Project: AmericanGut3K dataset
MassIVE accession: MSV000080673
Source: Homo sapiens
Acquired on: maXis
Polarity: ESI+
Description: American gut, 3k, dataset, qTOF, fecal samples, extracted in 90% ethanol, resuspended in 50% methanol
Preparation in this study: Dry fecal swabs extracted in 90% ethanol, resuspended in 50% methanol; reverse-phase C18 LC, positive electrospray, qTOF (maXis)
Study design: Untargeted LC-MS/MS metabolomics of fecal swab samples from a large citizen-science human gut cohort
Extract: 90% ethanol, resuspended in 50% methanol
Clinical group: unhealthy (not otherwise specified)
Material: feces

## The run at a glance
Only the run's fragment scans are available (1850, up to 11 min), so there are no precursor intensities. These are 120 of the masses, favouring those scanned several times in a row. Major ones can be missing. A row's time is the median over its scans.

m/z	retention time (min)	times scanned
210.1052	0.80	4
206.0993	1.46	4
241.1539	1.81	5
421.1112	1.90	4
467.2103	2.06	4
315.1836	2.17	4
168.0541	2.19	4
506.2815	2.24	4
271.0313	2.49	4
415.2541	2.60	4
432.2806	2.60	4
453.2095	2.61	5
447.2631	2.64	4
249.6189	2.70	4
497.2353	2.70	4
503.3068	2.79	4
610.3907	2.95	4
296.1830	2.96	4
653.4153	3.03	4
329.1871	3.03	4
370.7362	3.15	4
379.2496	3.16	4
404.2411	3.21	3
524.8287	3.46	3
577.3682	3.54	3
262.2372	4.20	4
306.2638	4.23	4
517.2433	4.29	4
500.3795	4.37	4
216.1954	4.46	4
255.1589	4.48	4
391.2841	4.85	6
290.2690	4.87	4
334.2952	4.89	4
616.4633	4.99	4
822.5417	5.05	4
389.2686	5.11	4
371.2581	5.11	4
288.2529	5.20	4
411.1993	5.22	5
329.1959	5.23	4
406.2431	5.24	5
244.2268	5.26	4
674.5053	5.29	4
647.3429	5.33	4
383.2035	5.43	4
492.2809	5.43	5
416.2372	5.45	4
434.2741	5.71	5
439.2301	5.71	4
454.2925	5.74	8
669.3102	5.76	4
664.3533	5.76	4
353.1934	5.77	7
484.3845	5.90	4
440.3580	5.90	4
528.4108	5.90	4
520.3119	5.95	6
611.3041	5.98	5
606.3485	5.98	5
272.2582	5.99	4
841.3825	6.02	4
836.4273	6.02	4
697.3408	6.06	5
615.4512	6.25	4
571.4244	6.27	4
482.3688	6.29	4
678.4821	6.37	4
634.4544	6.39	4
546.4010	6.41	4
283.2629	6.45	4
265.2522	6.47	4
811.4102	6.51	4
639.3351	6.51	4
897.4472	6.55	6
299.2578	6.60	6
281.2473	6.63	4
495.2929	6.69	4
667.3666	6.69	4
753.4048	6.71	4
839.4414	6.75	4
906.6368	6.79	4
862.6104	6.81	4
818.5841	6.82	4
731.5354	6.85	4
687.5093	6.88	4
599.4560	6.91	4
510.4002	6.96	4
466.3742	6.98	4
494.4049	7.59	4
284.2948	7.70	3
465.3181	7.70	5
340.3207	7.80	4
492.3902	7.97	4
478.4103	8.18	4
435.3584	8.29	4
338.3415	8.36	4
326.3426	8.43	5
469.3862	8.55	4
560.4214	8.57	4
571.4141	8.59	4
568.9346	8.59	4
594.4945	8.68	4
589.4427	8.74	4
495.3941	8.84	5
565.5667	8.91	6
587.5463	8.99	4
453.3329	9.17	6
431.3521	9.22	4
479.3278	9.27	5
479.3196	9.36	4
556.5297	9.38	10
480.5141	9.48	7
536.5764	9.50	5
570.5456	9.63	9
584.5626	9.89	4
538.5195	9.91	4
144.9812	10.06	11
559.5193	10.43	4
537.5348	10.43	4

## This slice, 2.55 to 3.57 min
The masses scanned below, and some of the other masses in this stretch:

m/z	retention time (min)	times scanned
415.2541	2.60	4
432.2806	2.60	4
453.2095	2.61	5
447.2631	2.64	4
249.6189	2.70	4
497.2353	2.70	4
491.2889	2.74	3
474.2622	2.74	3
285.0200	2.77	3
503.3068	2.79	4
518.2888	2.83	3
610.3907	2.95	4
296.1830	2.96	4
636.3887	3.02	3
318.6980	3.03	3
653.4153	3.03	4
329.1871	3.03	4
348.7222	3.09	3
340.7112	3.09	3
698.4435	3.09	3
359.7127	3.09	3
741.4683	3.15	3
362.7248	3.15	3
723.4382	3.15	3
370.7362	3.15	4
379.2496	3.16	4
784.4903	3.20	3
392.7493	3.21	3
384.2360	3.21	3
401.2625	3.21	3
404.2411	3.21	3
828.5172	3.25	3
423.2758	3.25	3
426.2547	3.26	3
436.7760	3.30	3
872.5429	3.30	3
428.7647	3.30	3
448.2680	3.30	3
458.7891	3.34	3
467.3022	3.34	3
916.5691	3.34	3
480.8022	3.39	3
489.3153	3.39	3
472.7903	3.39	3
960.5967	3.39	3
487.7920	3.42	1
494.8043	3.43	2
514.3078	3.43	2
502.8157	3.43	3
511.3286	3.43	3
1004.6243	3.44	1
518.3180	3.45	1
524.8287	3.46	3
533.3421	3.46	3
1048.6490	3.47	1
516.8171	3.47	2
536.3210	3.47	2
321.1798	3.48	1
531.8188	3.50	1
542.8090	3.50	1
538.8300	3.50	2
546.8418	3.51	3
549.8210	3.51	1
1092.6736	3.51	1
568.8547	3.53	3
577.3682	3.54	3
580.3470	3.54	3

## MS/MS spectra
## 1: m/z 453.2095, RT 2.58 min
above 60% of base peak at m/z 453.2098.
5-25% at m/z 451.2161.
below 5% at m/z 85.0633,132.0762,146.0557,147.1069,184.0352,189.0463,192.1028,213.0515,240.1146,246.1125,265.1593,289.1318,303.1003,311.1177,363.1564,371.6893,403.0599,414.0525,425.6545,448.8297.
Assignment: The ion is C18H38KO10+. Another ion of the same compound would help confirm this.

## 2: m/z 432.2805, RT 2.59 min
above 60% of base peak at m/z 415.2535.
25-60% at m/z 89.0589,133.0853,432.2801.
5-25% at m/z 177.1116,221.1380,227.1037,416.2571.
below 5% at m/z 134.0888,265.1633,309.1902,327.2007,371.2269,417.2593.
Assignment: Likely Nonaethylene glycol, OCCOCCOCCOCCOCCOCCOCCOCCOCCO (C18H38O10, [M+NH4]+). Class: Organooxygen compounds.
Candidates for C18H38O10 [M+NH4]+, with the chance of each:
  Nonaethylene glycol, OCCOCCOCCOCCOCCOCCOCCOCCOCCO 87%
  other 13%
Peak formulas, by exact mass:
  89.0589 C4H9O2+ (*CCOCCO)
  221.1380 C10H21O5+ (*CCOCCOCCOCCOCCO)
  415.2535 C18H39O10+ (loss of NH3)
  432.2801 precursor

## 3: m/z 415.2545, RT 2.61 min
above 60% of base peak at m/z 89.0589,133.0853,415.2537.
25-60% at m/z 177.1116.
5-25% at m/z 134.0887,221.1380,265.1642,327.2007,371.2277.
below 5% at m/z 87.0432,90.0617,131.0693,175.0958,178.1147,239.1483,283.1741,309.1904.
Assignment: Appears at about the same time as scan 2, and the two masses fit one molecule, C18H38O10, as [M+NH4]+ there and [M+H]+ here. Nonaethylene glycol, C18H38O10, [M+H]+, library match (level 2). SMILES OCCOCCOCCOCCOCCOCCOCCOCCOCCO. Compound class: Organooxygen compounds.
Peak formulas, by exact mass:
  87.0432 C4H7O2+
  89.0589 C4H9O2+ (*CCOCCO)
  131.0693 C6H11O3+
  175.0958 C8H15O4+
  221.1380 C10H21O5+ (*CCOCCOCCOCCOCCO)
  239.1483 C10H23O6+ (*OCCOCCOCCOCCOCCO)
  265.1642 C12H25O6+ (*CCOCCOCCOCCOCCOCCO)
  283.1741 C12H27O7+ (*OCCOCCOCCOCCOCCOCCO)
  309.1904 C14H29O7+ (*CCOCCOCCOCCOCCOCCOCCO)
  327.2007 C14H31O8+ (*OCCOCCOCCOCCOCCOCCOCCO)
  371.2277 C16H35O9+ (loss of C2H4O)
  415.2537 precursor

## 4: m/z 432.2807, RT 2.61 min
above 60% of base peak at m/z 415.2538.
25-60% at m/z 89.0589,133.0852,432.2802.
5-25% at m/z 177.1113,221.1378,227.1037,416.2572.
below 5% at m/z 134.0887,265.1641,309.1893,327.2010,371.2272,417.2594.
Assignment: Likely Nonaethylene glycol, OCCOCCOCCOCCOCCOCCOCCOCCOCCO (C18H38O10, [M+NH4]+).
Candidates for C18H38O10 [M+NH4]+, with the chance of each:
  Nonaethylene glycol, OCCOCCOCCOCCOCCOCCOCCOCCOCCO 87%
  other 13%
Peak formulas, by exact mass:
  89.0589 C4H9O2+ (*CCOCCO)
  221.1378 C10H21O5+ (*CCOCCOCCOCCOCCO)
  415.2538 C18H39O10+ (loss of NH3)
  432.2802 precursor

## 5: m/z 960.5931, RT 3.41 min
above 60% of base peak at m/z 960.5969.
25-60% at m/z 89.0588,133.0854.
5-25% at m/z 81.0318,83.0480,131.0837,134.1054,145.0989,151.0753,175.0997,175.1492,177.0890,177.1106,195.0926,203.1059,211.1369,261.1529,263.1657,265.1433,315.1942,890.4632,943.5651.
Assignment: Ion formula probably C42H90NO22+.
Peak formulas, by exact mass:
  83.0480 C5H7O+
  89.0588 C4H9O2+
  151.0753 C9H11O2+
  175.0997 C11H13NO+•
  203.1059 C13H15O2+
  263.1657 C19H21N+•
  265.1433 C15H21O4+
  315.1942 C20H27O3+
  943.5651 C42H87O22+ (loss of NH3)
  960.5969 precursor

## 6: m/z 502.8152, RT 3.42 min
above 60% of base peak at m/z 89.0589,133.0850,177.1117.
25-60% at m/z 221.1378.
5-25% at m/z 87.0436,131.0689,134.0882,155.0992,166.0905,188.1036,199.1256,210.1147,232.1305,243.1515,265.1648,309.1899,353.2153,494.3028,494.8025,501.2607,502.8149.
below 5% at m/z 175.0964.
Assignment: By mass alone: 89.0589 C4H9O2+, 87.0436 C4H7O2+. Possible markers: 89.0589 (polyethylene glycol unit).

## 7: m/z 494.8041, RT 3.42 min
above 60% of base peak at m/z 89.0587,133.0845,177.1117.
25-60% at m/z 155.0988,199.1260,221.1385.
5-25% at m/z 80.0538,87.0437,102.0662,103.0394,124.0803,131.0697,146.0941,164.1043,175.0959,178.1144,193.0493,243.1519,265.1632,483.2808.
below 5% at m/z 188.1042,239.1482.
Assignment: By mass alone: 103.0394 C4H7O3+, 89.0587 C4H9O2+, 87.0437 C4H7O2+. Possible markers: 89.0587 (polyethylene glycol unit).

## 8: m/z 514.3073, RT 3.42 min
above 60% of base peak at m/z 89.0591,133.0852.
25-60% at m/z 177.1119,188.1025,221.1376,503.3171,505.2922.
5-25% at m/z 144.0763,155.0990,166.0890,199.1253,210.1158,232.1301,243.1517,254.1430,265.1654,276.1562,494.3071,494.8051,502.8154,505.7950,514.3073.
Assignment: By mass alone: 89.0591 C4H9O2+. Possible markers: 89.0591 (polyethylene glycol unit).

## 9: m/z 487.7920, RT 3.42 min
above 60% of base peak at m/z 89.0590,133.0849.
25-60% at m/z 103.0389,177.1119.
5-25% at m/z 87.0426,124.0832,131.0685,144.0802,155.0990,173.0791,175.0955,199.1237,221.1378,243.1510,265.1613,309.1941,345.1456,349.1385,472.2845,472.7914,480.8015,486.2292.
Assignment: By mass alone: 144.0802 C10H10N+, 103.0389 C4H7O3+, 89.0590 C4H9O2+. Possible markers: 89.0590 (polyethylene glycol unit).

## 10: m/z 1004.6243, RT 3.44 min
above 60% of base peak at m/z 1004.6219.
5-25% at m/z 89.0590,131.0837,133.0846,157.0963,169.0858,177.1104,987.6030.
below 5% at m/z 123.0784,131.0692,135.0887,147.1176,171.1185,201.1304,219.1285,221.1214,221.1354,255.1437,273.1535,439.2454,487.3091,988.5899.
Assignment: Ion formula probably C44H94NO23+. This scan alone may not settle the call.

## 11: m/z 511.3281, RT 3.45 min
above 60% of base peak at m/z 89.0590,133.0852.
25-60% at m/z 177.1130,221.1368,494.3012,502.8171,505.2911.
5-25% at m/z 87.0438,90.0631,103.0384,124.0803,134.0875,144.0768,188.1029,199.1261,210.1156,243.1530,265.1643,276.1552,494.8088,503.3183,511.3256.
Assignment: Ion formula probably C28H47O8+. This scan alone may not settle the call.
Peak formulas, by exact mass:
  87.0438 C4H7O2+
  103.0384 C4H7O3+
  265.1643 C12H25O6+
  511.3256 precursor

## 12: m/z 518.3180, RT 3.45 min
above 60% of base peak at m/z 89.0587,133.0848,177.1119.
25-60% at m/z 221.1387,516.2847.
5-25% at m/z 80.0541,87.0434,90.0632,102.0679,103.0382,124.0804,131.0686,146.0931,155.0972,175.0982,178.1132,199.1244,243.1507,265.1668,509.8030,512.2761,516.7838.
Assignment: Ion formula probably C22H48NO12+. This scan alone may not settle the call.
Peak formulas, by exact mass:
  87.0434 C4H7O2+
  89.0587 C4H9O2+
  103.0382 C4H7O3+
  221.1387 C10H21O5+

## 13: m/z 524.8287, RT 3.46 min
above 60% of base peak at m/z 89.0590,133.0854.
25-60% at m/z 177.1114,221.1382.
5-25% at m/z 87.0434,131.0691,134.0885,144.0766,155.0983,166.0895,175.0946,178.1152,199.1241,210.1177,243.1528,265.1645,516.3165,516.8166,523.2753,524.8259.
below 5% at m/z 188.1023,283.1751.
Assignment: By mass alone: 89.0590 C4H9O2+, 87.0434 C4H7O2+. Possible markers: 89.0590 (polyethylene glycol unit).

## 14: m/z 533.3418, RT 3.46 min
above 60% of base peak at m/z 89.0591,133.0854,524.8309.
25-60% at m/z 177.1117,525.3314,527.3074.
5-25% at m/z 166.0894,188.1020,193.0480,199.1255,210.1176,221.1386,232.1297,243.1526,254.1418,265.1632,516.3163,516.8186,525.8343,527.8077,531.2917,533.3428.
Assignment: Precursor loses NH3 to 516.3163. By mass alone: 89.0591 C4H9O2+. Possible markers: 89.0591 (polyethylene glycol unit).

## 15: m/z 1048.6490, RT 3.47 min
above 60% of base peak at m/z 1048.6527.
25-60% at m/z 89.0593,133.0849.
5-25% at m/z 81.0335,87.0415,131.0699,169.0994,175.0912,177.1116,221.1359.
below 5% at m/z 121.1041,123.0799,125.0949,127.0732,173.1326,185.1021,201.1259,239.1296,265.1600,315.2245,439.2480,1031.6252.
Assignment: Ion formula probably C46H98NO24+.
Candidates for C46H94O24 [M+NH4]+, with the chance of each:
  OCCOCCOCCOCCOCCOCCOCCOCCOCCOCCOCCOCCOCCOCCOCCOCCOCCOCCOCCOCCOCCOCCOCCO 38%
  other 62%
Peak formulas, by exact mass:
  81.0335 C5H5O+
  89.0593 C4H9O2+
  123.0799 C8H11O+
  125.0949 C8H13O+
  131.0699 C6H11O3+
  173.1326 C13H17+
  201.1259 C14H17O+
  439.2480 C27H35O5+
  1031.6252 C46H95O24+ (loss of NH3)
  1048.6527 precursor

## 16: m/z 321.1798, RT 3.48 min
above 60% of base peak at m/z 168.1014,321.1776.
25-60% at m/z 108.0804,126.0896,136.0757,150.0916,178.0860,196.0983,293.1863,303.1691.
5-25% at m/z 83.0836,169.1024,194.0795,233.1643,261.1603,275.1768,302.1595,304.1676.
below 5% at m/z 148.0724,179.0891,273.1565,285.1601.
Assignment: Precursor loses H2O to 303.1691. Tentative formulas, best first: C17H25N2O4+ 0.76. The first would be C17H24N2O4 as [M+H]+. If C17H25N2O4+: fragment formulas: 303.1691 C17H23N2O3+, 293.1863 C16H25N2O3+, 285.1601 C17H21N2O2+, 261.1603 C15H21N2O2+, 233.1643 C14H21N2O+, 194.0795 C10H12NO3+, 178.0860 C10H12NO2+, 168.1014 C9H14NO2+, 150.0916 C9H12NO+, 136.0757 C8H10NO+, 108.0804 C7H10N+.

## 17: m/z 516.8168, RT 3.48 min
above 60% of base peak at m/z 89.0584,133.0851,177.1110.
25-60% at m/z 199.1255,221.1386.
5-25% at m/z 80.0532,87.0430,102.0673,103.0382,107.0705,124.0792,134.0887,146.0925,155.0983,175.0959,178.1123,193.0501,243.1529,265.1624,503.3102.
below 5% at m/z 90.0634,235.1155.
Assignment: By mass alone: 107.0705 C4H11O3+, 103.0382 C4H7O3+, 87.0430 C4H7O2+.

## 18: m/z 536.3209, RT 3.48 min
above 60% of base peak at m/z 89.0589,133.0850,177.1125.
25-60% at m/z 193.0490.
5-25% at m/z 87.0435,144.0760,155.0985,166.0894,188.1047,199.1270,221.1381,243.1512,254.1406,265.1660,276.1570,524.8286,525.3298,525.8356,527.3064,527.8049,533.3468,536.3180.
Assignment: By mass alone: 144.0760 C5H10N3O2+, 89.0589 C4H9O2+, 87.0435 C4H7O2+. Possible markers: 89.0589 (polyethylene glycol unit).

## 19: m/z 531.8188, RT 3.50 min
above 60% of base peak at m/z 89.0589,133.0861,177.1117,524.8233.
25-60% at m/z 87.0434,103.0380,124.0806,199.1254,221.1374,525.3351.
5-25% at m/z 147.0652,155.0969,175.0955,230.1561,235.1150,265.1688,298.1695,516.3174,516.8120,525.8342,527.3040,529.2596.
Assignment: By mass alone: 103.0380 C4H7O3+, 89.0589 C4H9O2+, 87.0434 C4H7O2+. Possible markers: 89.0589 (polyethylene glycol unit).

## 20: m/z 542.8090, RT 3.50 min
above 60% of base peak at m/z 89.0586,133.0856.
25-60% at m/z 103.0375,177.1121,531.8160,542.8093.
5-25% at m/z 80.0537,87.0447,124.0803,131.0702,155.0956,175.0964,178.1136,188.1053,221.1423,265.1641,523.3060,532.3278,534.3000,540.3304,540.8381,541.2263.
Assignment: By mass alone: 89.0586 C4H9O2+, 87.0447 C4H7O2+. Possible markers: 89.0586 (polyethylene glycol unit).

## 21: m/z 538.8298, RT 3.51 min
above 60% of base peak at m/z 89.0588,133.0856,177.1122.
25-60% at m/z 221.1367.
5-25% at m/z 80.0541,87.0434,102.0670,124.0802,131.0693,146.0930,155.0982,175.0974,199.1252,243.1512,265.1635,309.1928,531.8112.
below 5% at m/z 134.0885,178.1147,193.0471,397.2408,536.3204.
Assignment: By mass alone: 89.0588 C4H9O2+, 87.0434 C4H7O2+. Possible markers: 89.0588 (polyethylene glycol unit).

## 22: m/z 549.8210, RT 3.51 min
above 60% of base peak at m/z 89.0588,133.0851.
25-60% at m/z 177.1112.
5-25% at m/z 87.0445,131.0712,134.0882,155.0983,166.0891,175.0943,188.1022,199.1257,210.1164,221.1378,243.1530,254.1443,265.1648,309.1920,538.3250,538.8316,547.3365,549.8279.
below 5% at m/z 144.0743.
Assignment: By mass alone: 89.0588 C4H9O2+, 87.0445 C4H7O2+. Possible markers: 89.0588 (polyethylene glycol unit).

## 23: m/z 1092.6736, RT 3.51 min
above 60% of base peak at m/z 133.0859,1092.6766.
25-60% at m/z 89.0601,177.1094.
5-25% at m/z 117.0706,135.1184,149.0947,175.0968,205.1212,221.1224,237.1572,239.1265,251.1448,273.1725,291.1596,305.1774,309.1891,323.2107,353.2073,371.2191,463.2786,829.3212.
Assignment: Likely OCCOCCOCCOCCOCCOCCOCCOCCOCCOCCOCCOCCOCCOCCOCCOCCOCCOCCOCCOCCOCCOCCOCCOCCO (C48H98O25, [M+NH4]+). Class: Organooxygen compounds.
Candidates for C48H98O25 [M+NH4]+, with the chance of each:
  OCCOCCOCCOCCOCCOCCOCCOCCOCCOCCOCCOCCOCCOCCOCCOCCOCCOCCOCCOCCOCCOCCOCCOCCO 72%
  other 28%
Peak formulas, by exact mass:
  89.0601 C4H9O2+ (*CCOCCO)
  117.0706 C9H9+
  175.0968 C8H15O4+
  205.1212 C13H17O2+
  239.1265 C13H19O4+
  273.1725 C17H23NO2+•
  291.1596 C17H23O4+
  305.1774 C21H23NO+•
  309.1891 C14H29O7+ (*CCOCCOCCOCCOCCOCCOCCO)
  371.2191 C23H31O4+
  1092.6766 precursor

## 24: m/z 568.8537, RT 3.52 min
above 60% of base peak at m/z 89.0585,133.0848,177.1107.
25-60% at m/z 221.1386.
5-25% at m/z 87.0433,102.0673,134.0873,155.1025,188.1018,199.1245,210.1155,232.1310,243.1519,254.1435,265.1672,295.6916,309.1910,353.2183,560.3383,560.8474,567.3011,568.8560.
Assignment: By mass alone: 89.0585 C4H9O2+, 87.0433 C4H7O2+. Possible markers: 89.0585 (polyethylene glycol unit).

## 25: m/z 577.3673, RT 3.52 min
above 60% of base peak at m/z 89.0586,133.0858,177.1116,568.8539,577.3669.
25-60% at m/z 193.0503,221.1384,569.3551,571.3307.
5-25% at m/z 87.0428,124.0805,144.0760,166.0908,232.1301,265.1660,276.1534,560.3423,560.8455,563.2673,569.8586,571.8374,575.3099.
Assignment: Precursor loses NH3 to 560.3423. By mass alone: 144.0760 C5H10N3O2+, 89.0586 C4H9O2+. Possible markers: 89.0586 (polyethylene glycol unit).

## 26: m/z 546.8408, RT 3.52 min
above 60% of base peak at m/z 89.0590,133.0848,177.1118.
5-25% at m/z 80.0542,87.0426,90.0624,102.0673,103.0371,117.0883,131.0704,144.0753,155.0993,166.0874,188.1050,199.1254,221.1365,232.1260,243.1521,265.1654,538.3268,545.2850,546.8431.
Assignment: By mass alone: 131.0704 C6H11O3+, 89.0590 C4H9O2+. Possible markers: 89.0590 (polyethylene glycol unit).

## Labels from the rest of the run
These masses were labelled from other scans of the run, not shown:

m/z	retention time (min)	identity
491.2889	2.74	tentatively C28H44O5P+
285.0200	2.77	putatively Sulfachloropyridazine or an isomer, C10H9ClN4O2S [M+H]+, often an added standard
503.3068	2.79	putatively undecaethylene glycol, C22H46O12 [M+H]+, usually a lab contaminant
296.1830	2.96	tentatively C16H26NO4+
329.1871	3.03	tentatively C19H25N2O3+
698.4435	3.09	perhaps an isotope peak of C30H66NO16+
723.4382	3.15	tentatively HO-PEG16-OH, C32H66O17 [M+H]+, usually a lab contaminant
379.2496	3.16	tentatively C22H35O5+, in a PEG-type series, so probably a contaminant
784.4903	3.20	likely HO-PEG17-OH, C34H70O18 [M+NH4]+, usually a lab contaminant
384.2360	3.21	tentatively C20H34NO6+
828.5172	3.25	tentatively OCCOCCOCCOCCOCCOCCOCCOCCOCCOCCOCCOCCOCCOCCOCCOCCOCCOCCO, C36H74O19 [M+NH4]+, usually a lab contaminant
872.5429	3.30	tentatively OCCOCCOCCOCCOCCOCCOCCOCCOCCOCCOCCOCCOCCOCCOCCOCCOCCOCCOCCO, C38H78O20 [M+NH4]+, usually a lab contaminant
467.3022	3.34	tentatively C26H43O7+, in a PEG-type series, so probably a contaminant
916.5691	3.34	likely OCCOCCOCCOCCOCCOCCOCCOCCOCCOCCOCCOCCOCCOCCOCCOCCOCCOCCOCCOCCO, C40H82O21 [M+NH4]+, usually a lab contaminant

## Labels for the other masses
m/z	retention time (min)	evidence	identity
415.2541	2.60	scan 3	putatively Nonaethylene glycol, C18H38O10 [M+H]+, usually a lab contaminant
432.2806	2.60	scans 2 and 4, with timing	probably [M+NH4]+ of the molecule that gives 415.2541 (putatively Nonaethylene glycol), usually a lab contaminant
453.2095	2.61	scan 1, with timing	probably [M+K]+ of the molecule that gives 415.2541 (putatively Nonaethylene glycol), usually a lab contaminant
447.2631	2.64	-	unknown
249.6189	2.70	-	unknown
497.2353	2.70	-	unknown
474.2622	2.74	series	probably a PEG-type polymer or detergent, one of a series with steps of C2H4O
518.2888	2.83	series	probably a PEG-type polymer or detergent, one of a series with steps of C2H4O
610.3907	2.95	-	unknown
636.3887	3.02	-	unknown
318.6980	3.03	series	probably a PEG-type polymer or detergent, one of a series with steps of C2H4O
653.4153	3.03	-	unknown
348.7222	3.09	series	probably a PEG-type polymer or detergent, one of a series with steps of C2H4O
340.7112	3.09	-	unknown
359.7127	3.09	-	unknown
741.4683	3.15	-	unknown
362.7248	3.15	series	probably a PEG-type polymer or detergent, one of a series with steps of C2H4O
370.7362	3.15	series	probably a PEG-type polymer or detergent, one of a series with steps of C2H4O
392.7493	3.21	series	probably a PEG-type polymer or detergent, one of a series with steps of C2H4O
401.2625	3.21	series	probably a PEG-type polymer or detergent, one of a series with steps of C2H4O
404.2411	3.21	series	probably a PEG-type polymer or detergent, one of a series with steps of C2H4O
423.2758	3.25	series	probably a PEG-type polymer or detergent, one of a series with steps of C2H4O
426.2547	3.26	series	probably a PEG-type polymer or detergent, one of a series with steps of C2H4O
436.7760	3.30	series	probably a PEG-type polymer or detergent, one of a series with steps of C2H4O
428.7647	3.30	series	probably a PEG-type polymer or detergent, one of a series with steps of C2H4O
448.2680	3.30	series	probably a PEG-type polymer or detergent, one of a series with steps of C2H4O
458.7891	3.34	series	probably a PEG-type polymer or detergent, one of a series with steps of C2H4O
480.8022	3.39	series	probably a PEG-type polymer or detergent, one of a series with steps of C2H4O
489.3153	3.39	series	probably a PEG-type polymer or detergent, one of a series with steps of C2H4O
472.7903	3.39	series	probably a PEG-type polymer or detergent, one of a series with steps of C2H4O
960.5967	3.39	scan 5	tentatively C42H90NO22+, in a PEG-type series, so probably a contaminant
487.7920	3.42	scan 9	unknown
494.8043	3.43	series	probably a PEG-type polymer or detergent, one of a series with steps of C2H4O
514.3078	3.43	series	probably a PEG-type polymer or detergent, one of a series with steps of C2H4O
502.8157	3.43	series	probably a PEG-type polymer or detergent, one of a series with steps of C2H4O
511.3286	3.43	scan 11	tentatively C28H47O8+, in a PEG-type series, so probably a contaminant
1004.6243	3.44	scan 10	tentatively C44H94NO23+, in a PEG-type series, so probably a contaminant
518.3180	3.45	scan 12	tentatively C22H48NO12+
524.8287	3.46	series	probably a PEG-type polymer or detergent, one of a series with steps of C2H4O
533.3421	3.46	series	probably a PEG-type polymer or detergent, one of a series with steps of C2H4O
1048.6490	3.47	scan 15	tentatively C46H98NO24+, in a PEG-type series, so probably a contaminant
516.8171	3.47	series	probably a PEG-type polymer or detergent, one of a series with steps of C2H4O
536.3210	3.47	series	probably a PEG-type polymer or detergent, one of a series with steps of C2H4O
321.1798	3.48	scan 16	unknown
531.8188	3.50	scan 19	unknown
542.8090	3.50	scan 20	unknown
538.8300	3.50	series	probably a PEG-type polymer or detergent, one of a series with steps of C2H4O
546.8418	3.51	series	probably a PEG-type polymer or detergent, one of a series with steps of C2H4O
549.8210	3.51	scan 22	unknown
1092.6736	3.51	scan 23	likely OCCOCCOCCOCCOCCOCCOCCOCCOCCOCCOCCOCCOCCOCCOCCOCCOCCOCCOCCOCCOCCOCCOCCOCCO, C48H98O25 [M+NH4]+, usually a lab contaminant
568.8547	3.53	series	probably a PEG-type polymer or detergent, one of a series with steps of C2H4O
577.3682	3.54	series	probably a PEG-type polymer or detergent, one of a series with steps of C2H4O
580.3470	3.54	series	probably a PEG-type polymer or detergent, one of a series with steps of C2H4O

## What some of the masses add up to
- At 2.60 min, 3 masses probably come from one molecule, putatively Nonaethylene glycol (C18H38O10), usually a lab contaminant: 415.2541 [M+H]+, 432.2806 [M+NH4]+ and 453.2095 [M+K]+.